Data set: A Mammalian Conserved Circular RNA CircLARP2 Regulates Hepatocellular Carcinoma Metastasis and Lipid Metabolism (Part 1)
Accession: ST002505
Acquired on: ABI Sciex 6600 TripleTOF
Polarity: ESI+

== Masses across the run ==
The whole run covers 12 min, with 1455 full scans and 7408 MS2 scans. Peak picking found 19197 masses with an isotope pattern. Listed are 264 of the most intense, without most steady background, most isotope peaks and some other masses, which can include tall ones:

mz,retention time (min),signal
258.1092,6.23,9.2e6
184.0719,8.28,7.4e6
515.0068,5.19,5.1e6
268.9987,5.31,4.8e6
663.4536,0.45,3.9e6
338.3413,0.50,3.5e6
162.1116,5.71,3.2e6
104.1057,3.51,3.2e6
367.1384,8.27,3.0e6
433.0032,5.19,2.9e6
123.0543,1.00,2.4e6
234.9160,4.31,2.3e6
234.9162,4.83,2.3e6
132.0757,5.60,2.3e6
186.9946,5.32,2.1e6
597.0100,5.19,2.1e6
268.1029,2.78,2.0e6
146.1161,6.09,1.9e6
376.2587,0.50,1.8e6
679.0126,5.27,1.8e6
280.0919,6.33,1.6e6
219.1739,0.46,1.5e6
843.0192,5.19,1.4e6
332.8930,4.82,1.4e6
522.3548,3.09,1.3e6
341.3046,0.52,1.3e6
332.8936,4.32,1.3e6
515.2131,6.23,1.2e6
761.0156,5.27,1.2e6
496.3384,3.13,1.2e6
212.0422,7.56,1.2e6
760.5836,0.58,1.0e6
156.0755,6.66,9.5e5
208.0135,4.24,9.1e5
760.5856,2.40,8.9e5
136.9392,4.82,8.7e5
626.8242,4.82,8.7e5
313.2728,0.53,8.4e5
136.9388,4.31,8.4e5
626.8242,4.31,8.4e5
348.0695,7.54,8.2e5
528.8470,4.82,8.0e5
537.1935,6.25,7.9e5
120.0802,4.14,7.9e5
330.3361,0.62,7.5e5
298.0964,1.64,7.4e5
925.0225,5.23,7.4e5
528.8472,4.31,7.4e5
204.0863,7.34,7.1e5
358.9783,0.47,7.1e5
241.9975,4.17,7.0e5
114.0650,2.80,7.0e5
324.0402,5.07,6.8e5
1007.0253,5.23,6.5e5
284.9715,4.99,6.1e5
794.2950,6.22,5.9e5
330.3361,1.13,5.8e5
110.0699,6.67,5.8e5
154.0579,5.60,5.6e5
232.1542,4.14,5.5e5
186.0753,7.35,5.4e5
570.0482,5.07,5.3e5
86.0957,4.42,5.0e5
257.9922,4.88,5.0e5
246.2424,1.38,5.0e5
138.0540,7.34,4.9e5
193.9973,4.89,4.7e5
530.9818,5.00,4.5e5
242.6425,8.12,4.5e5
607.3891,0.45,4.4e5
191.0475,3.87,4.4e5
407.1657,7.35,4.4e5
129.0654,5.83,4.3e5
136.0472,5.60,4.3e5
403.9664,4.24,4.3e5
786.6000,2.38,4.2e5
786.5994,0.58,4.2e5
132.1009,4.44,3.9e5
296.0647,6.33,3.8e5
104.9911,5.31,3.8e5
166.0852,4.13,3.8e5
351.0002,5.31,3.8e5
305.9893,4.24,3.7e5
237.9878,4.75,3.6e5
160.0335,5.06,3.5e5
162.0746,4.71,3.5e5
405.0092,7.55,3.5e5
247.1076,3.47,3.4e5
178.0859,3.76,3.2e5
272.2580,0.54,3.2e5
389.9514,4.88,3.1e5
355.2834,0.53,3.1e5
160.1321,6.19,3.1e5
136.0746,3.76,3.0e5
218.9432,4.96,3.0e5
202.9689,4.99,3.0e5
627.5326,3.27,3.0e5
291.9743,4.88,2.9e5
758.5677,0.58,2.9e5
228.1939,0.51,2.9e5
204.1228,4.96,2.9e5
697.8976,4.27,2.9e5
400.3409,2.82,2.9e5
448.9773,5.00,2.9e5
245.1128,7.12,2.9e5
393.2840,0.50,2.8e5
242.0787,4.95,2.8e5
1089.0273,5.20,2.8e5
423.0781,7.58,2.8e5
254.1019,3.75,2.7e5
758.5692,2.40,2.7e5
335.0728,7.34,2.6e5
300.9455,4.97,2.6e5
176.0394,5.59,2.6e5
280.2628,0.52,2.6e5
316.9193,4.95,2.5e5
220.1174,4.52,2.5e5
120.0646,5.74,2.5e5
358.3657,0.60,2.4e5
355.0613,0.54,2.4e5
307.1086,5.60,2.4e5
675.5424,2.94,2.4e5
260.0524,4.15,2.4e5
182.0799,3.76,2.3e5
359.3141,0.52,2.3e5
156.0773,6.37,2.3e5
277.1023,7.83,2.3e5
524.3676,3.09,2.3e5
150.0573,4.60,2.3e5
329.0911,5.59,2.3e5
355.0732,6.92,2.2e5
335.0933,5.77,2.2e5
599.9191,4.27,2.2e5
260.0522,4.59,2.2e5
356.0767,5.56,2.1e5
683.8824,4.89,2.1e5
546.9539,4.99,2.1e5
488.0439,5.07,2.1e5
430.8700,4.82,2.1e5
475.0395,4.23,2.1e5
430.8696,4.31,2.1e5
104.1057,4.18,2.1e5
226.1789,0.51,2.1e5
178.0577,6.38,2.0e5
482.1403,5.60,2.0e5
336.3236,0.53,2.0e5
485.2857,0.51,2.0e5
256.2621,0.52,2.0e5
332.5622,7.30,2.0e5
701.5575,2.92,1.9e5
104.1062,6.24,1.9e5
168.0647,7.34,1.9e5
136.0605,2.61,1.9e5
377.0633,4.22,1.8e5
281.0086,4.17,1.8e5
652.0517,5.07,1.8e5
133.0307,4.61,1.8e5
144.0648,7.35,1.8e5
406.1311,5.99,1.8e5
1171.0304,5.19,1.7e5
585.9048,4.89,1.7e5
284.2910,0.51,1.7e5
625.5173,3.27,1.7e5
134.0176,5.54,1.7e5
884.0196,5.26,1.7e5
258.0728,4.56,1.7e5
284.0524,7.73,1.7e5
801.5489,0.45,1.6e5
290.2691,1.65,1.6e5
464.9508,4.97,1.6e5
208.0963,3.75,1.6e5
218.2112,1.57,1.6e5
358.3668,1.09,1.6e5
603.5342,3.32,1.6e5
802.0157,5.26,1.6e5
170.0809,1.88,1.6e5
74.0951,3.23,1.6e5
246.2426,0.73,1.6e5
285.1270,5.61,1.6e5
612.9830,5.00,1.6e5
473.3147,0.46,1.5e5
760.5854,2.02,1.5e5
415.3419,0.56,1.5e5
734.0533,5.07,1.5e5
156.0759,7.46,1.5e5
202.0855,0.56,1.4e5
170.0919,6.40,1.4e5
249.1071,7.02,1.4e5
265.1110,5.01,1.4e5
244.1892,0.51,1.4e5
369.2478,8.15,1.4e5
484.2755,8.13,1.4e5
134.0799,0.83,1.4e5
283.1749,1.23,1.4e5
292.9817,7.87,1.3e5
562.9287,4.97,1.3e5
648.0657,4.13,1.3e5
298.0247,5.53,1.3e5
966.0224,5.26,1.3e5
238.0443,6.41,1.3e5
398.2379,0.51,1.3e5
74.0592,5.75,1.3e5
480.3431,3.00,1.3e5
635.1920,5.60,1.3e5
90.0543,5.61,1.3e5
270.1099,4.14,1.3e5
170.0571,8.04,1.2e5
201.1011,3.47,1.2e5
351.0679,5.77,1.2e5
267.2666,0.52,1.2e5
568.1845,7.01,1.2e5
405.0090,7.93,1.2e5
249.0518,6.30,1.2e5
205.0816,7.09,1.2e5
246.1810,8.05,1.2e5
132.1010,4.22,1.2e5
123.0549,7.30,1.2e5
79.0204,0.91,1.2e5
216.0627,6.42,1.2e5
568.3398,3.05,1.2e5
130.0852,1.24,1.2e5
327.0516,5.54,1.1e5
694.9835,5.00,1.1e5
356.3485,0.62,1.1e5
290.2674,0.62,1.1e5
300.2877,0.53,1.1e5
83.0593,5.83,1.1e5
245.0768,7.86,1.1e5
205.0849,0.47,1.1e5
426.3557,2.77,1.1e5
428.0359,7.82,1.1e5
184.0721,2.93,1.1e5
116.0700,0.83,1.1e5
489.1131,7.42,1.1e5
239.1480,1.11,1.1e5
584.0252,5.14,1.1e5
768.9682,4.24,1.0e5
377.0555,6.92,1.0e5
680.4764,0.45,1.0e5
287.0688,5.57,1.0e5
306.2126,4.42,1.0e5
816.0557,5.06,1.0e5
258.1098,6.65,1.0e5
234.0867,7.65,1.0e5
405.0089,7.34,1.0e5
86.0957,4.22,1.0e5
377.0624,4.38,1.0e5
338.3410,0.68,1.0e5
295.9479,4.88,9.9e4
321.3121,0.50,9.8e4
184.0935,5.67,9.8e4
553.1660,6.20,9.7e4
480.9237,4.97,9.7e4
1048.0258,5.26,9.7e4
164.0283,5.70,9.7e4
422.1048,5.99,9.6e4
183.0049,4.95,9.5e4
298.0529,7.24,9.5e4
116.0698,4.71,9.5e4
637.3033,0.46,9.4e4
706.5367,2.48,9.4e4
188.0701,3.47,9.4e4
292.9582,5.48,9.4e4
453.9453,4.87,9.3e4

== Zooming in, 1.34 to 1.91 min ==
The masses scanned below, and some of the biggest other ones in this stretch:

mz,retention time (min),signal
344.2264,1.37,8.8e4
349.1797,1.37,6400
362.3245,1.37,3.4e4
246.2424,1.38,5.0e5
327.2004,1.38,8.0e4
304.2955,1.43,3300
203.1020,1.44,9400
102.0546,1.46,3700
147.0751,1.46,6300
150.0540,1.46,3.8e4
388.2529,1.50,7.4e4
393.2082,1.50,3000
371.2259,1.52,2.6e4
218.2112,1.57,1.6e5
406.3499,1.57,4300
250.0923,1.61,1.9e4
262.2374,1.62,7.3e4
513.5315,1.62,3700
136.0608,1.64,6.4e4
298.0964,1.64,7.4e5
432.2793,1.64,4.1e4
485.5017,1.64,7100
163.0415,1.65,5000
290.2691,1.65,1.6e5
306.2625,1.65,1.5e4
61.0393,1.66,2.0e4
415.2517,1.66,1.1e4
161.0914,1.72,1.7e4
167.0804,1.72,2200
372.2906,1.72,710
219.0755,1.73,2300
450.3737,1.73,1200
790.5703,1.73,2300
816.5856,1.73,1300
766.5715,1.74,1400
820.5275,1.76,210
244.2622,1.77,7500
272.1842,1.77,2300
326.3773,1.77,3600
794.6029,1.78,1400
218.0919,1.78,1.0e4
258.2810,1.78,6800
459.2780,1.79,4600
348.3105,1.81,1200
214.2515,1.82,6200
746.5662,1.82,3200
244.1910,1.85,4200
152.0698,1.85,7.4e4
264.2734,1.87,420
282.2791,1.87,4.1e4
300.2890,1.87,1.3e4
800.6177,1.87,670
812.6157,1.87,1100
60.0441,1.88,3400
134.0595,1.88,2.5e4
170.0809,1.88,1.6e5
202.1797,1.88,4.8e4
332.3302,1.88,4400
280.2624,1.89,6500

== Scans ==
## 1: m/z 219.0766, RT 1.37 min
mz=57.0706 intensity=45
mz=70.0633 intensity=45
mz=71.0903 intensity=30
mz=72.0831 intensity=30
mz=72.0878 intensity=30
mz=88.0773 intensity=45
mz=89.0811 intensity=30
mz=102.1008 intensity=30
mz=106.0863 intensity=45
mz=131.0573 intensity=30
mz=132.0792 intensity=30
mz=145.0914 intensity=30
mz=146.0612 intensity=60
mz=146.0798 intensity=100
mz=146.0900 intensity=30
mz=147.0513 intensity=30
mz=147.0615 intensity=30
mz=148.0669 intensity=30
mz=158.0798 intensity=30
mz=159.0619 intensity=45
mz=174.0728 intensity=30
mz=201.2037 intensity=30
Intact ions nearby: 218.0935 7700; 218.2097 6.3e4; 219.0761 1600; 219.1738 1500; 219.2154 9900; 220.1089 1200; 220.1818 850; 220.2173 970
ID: By mass alone: 146.0798 C6H12NO3+, 57.0706 C4H9+. The spectrum may be mixed.

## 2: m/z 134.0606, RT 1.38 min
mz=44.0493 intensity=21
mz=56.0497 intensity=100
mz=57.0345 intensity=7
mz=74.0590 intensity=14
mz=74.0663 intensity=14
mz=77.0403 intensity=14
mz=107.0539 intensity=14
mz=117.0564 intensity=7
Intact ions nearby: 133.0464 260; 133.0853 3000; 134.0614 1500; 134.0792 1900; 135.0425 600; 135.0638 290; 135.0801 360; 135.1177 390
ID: The ion is C8H8NO+. This scan alone may not settle the call. The spectrum may be mixed.

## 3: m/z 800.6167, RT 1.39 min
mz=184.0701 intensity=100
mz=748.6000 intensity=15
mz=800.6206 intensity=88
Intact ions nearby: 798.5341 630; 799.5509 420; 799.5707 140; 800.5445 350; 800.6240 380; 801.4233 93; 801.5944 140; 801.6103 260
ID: Ion formula probably C45H87NO8P+. This scan alone may not settle the call.

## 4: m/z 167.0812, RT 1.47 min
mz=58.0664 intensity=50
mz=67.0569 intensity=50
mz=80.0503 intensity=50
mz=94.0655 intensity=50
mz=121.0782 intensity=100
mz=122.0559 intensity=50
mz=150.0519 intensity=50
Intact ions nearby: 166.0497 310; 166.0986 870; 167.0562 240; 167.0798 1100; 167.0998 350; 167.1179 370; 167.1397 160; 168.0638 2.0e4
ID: The ion is C8H11N2O2+. Another ion of the same compound would help confirm this. The spectrum may be mixed.

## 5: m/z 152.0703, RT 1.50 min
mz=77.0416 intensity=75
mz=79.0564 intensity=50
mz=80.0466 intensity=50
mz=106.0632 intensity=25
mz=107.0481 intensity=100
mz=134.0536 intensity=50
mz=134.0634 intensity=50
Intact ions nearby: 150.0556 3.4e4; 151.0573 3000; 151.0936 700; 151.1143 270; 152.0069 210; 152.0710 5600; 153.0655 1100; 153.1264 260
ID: The ion is C8H10NO2+. This scan alone may not settle the call. Much of the strong signal is not assigned to this ion.

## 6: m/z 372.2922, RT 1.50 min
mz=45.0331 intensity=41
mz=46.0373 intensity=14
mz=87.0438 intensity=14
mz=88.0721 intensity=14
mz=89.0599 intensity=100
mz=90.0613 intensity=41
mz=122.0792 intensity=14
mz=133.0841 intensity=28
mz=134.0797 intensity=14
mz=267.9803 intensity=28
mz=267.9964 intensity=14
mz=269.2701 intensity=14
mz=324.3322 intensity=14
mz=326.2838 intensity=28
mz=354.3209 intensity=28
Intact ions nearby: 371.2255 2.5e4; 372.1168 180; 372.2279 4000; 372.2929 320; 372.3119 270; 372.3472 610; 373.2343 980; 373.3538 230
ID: By mass alone: 134.0797 C5H12NO3+, 89.0599 C4H9O2+, 87.0438 C4H7O2+, 45.0331 C2H5O+. The spectrum may be mixed.

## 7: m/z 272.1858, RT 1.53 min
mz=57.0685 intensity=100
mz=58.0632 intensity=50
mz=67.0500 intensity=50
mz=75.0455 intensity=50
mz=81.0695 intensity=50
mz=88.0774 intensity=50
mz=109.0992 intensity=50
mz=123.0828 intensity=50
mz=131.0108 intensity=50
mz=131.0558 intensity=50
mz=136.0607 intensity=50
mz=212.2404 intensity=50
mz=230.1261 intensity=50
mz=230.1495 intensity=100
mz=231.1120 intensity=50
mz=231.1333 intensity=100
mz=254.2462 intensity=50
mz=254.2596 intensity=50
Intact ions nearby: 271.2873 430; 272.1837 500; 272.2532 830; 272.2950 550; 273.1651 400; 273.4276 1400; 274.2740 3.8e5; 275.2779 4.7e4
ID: Ion formula probably C14H26NO4+. This spectrum alone may not be enough to confirm it. The spectrum may be mixed.

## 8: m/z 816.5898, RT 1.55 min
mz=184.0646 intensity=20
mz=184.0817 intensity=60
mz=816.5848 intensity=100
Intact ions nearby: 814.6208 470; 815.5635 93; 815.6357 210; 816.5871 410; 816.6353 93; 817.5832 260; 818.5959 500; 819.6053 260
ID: Ion formula probably C46H84NNaO7P+. Another ion of the same compound would help confirm this.

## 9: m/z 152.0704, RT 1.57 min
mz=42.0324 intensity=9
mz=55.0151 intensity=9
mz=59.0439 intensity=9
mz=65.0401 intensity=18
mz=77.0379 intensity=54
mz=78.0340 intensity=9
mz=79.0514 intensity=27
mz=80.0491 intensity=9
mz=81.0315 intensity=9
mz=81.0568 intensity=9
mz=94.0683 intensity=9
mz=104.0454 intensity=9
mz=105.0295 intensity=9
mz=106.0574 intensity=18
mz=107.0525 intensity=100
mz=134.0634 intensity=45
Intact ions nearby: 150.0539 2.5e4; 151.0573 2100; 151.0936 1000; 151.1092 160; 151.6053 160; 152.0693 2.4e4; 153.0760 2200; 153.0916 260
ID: The ion is C8H10NO2+. This scan alone may not settle the call. Much of the strong signal is not assigned to this ion.

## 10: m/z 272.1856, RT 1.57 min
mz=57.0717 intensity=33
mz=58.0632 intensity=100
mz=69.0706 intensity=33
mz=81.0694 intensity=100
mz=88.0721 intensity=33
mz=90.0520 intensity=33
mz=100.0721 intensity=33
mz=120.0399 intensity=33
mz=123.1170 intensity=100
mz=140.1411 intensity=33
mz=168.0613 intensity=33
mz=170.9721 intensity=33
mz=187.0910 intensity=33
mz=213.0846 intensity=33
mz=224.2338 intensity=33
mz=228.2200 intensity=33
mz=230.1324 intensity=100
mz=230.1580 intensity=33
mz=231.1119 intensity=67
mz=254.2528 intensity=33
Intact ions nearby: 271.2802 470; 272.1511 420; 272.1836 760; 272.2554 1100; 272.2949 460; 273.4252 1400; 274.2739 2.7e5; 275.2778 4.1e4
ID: Ion formula probably C14H26NO4+. Much of the strong signal is not assigned to this ion. The spectrum may be mixed.

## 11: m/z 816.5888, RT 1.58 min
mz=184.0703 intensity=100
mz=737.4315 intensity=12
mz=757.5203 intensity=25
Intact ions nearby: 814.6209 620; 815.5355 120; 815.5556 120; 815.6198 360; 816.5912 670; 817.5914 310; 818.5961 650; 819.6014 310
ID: Ion formula probably C46H84NNaO7P+. Another ion of the same compound would help confirm this. Estimated probability 0.70.

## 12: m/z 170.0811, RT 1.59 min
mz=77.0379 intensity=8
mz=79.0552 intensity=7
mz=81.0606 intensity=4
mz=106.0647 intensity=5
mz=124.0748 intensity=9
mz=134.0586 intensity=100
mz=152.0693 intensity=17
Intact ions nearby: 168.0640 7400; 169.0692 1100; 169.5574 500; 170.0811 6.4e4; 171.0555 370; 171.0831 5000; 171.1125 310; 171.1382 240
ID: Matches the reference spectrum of pyridoxine. Formula C8H11NO3, ion [M+H]+, structure Cc1ncc(CO)c(CO)c1O.
Fragment ions:
77.0379 = C6H5+ (C2H7NO3 lost)
79.0552 = C6H7+ (C2H5NO3 lost)
106.0647 = C7H8N+ (CH2O2 + H2O lost)
124.0748 = C7H10NO+ (CH2O2 lost)
134.0586 = C8H8NO+ (2 H2O lost)
152.0693 = C8H10NO2+ (H2O lost)

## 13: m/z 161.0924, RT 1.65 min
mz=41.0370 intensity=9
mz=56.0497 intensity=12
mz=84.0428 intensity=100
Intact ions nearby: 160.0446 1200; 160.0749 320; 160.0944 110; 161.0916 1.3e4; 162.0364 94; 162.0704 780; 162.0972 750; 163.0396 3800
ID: Likely formula C6H12N2O3 ([M+H]+, ion C6H13N2O3+). This scan alone may not settle the call. Estimated probability 0.88.
Fragment ions:
41.0370 = C3H5+
56.0497 = C3H6N+
84.0428 = C4H6NO+ (C2H7NO2 lost)
Possible structures for C6H12N2O3 [M+H]+ (probability):
Methyl 2,5-diamino-5-oxopentanoate, COC(=O)C(N)CCC(N)=O (11%)
other (89%)

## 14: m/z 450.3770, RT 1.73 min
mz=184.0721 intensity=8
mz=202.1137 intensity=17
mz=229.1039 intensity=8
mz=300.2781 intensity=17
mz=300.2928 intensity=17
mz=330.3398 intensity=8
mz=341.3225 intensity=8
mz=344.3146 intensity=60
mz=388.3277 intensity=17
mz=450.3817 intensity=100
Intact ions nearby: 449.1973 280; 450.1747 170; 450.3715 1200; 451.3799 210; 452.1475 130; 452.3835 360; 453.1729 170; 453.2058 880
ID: Ranked ion formulas (unconfirmed): C24H52NO6+ 0.16.

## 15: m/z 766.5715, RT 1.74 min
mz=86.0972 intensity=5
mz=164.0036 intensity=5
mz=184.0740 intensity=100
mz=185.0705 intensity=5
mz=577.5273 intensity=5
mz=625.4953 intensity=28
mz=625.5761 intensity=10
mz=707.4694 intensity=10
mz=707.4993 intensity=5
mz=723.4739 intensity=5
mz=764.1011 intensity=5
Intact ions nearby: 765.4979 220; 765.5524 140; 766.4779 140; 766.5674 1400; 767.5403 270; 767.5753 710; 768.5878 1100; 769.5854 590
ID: The ion is C44H81NO7P+. Estimated probability 0.97.
Fragment ions:
86.0972 = C5H12N+
577.5273 = C34H74O4P+
625.4953 = C37H70O5P+
707.4993 = C41H72O7P+ (C3H9N lost)

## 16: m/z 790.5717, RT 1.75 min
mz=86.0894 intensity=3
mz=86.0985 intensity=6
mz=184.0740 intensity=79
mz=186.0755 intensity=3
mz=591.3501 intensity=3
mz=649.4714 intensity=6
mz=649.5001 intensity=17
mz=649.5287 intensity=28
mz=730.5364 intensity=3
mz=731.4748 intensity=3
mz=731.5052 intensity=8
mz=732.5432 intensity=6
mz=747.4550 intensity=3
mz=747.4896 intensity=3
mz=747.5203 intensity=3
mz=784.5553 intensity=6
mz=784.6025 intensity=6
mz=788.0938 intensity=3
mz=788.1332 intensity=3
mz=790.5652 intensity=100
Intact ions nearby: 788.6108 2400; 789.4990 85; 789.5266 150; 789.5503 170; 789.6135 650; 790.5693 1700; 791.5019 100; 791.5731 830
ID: Likely the lipid PC O-38:7 (C46H80NO7P, [M+H]+). This scan alone may not settle the call. Estimated probability 0.88.
Fragment ions:
649.5287 = C40H74O4P+
731.5052 = C43H72O7P+ (C3H9N lost)
790.5652 = C46H81NO7P+ (precursor)

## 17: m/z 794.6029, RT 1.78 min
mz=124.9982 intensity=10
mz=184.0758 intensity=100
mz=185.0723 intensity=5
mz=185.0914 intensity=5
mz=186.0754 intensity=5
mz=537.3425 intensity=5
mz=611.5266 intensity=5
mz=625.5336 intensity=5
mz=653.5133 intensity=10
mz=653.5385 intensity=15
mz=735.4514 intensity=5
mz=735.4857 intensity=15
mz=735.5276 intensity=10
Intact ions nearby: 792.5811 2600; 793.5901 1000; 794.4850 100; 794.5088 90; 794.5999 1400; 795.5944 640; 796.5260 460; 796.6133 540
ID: Likely formula C46H84NO7P ([M+H]+, ion C46H85NO7P+). Estimated probability 1.00. Likely class: Glycerophospholipids.
Fragment ions:
124.9982 = C2H6O4P+
184.0758 = C12H10NO+
186.0754 = C8H12NO4+
735.5276 = C43H76O7P+ (C3H9N lost)

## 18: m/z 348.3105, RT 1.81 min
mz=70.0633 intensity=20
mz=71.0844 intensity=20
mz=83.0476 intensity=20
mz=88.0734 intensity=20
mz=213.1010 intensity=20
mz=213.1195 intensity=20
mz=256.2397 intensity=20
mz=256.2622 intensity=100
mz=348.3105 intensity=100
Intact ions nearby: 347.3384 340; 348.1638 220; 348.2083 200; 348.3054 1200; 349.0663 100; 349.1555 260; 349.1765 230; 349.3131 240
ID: The ion is C19H42NO4+. This scan alone may not settle the call. Estimated probability 0.95.
Fragment ions:
71.0844 = C5H11+
83.0476 = C5H7O+
256.2622 = C16H34NO+ (C3H8O3 lost)
348.3105 = C19H42NO4+ (precursor)
Possible structures for C19H41NO4 [M+H]+ (probability):
CCCCCCCCCCCCN(CCO)CCOCC(O)CO (in silico) (11%)
other (89%)

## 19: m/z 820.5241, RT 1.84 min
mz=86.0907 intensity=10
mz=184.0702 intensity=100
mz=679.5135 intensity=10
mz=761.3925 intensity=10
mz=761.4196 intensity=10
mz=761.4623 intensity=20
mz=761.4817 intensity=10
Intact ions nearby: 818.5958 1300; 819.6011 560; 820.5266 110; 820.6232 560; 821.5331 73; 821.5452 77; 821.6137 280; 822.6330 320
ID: Ion formula probably C44H80KNO8P+. Another ion of the same compound would help confirm this. The spectrum may be mixed.

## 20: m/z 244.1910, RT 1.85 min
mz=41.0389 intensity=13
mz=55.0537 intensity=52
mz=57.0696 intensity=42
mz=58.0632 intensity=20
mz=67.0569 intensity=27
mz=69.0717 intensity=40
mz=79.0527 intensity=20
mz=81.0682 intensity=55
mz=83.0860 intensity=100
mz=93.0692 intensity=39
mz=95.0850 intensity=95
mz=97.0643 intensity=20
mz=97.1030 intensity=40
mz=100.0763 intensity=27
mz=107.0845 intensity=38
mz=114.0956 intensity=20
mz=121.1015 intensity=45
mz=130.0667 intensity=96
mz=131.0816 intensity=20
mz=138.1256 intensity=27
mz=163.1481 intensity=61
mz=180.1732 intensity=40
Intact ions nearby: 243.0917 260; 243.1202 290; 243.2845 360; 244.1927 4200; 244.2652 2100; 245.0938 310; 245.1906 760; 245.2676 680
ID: Likely formula C13H25NO3 ([M+H]+, ion C13H26NO3+). Estimated probability 0.96. Likely class: Fatty Acyls.
Fragment ions:
41.0389 = C3H5+
55.0537 = C4H7+
57.0696 = C4H9+
79.0527 = C6H7+
83.0860 = C6H11+
93.0692 = C7H9+
95.0850 = C7H11+
97.0643 = C6H9O+
100.0763 = C5H10NO+
107.0845 = C8H11+
121.1015 = C9H13+
163.1481 = C12H19+
180.1732 = C12H22N+ (CH2O2 + H2O lost)
Possible structures for C13H25NO3 [M+H]+ (probability):
13-amino-13-oxotridecanoic acid, NC(=O)CCCCCCCCCCCC(=O)O (in silico) (17%)
other (83%)

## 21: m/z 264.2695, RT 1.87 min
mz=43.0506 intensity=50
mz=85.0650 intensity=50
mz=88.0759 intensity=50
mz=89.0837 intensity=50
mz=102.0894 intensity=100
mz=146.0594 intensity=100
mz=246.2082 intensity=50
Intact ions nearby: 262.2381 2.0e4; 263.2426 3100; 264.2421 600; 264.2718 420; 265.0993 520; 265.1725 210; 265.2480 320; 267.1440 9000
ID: The ion is C18H34N+. Possibly formed in the source. Much of the strong signal is not assigned to this ion. The spectrum may be mixed.

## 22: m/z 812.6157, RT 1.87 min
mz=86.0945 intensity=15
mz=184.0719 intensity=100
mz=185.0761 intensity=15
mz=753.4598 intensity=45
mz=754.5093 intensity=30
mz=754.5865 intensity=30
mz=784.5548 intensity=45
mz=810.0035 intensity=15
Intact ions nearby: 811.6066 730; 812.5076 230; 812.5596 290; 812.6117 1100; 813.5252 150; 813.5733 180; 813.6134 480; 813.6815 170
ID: phosphatidylcholine; PC 38:3; C46H86NO8P; [M+H]+. Sum composition; the individual chains are not resolved.
Fragment ions:
184.0719 = C5H15NO4P+

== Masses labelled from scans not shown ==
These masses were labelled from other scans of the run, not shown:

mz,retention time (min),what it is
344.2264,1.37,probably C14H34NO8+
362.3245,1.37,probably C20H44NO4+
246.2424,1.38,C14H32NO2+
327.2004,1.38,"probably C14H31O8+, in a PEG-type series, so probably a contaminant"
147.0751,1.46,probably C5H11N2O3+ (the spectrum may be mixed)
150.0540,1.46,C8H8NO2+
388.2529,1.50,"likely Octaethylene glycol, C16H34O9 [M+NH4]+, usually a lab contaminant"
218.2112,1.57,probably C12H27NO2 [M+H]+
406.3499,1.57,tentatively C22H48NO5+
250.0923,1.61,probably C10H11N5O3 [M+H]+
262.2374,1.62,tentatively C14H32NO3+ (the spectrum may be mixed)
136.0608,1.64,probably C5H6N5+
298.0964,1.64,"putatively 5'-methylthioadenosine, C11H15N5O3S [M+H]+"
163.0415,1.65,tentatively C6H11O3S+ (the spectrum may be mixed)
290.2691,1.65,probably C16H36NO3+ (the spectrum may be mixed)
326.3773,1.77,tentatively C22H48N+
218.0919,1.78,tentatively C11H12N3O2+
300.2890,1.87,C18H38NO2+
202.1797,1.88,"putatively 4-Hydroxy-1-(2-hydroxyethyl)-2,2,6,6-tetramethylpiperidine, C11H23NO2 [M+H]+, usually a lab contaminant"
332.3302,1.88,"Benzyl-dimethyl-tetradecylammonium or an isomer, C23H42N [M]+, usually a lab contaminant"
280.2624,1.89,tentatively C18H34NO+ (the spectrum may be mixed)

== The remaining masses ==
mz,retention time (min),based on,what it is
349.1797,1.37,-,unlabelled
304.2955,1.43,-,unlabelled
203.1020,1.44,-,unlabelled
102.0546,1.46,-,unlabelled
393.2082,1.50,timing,"probably [M+Na]+ of the molecule that gives 388.2529 (likely Octaethylene glycol), usually a lab contaminant"
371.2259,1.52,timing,"probably [M+H]+ of the molecule that gives 388.2529 (likely Octaethylene glycol), usually a lab contaminant"
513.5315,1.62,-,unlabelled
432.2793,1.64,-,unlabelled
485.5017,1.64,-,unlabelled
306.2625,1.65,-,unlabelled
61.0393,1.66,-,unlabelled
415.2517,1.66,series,"probably an ethoxylated polymer, one of a series with steps of C2H4O"
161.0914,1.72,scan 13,probably C6H12N2O3 [M+H]+
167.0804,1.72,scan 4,probably C8H11N2O2+ (the spectrum may be mixed)
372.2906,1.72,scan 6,unlabelled
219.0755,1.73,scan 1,unlabelled
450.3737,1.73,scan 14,unlabelled
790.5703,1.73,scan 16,"likely PC O-38:7, C46H80NO7P [M+H]+"
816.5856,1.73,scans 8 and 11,tentatively C46H84NNaO7P+
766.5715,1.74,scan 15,C44H81NO7P+
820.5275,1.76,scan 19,tentatively C44H80KNO8P+ (the spectrum may be mixed)
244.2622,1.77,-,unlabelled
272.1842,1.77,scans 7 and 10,tentatively C14H26NO4+ (the spectrum may be mixed)
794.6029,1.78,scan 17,probably C46H84NO7P [M+H]+
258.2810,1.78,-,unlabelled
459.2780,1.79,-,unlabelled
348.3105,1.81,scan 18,probably C19H42NO4+
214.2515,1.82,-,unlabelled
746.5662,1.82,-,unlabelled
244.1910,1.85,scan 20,probably C13H25NO3 [M+H]+
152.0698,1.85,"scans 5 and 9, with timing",probably [M+H-H2O]+ of the molecule that gives 170.0809 (putatively pyridoxine)
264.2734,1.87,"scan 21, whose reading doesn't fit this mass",unlabelled
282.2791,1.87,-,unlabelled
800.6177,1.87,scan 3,tentatively C45H87NO8P+
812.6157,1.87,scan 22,"PC 38:3, C46H86NO8P [M+H]+"
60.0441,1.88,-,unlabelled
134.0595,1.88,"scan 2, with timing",probably [M+H-2H2O]+ of the molecule that gives 170.0809 (putatively pyridoxine)
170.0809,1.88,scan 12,"putatively pyridoxine, C8H11NO3 [M+H]+"

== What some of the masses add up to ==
- At 1.50 min, 3 masses probably come from one molecule, likely Octaethylene glycol (C16H34O9), usually a lab contaminant: 388.2529 [M+NH4]+, 371.2259 [M+H]+ and 393.2082 [M+Na]+.
- At 1.88 min, 3 masses probably come from one molecule, putatively pyridoxine (C8H11NO3): 170.0809 [M+H]+, 152.0698 [M+H-H2O]+ and 134.0595 [M+H-2H2O]+.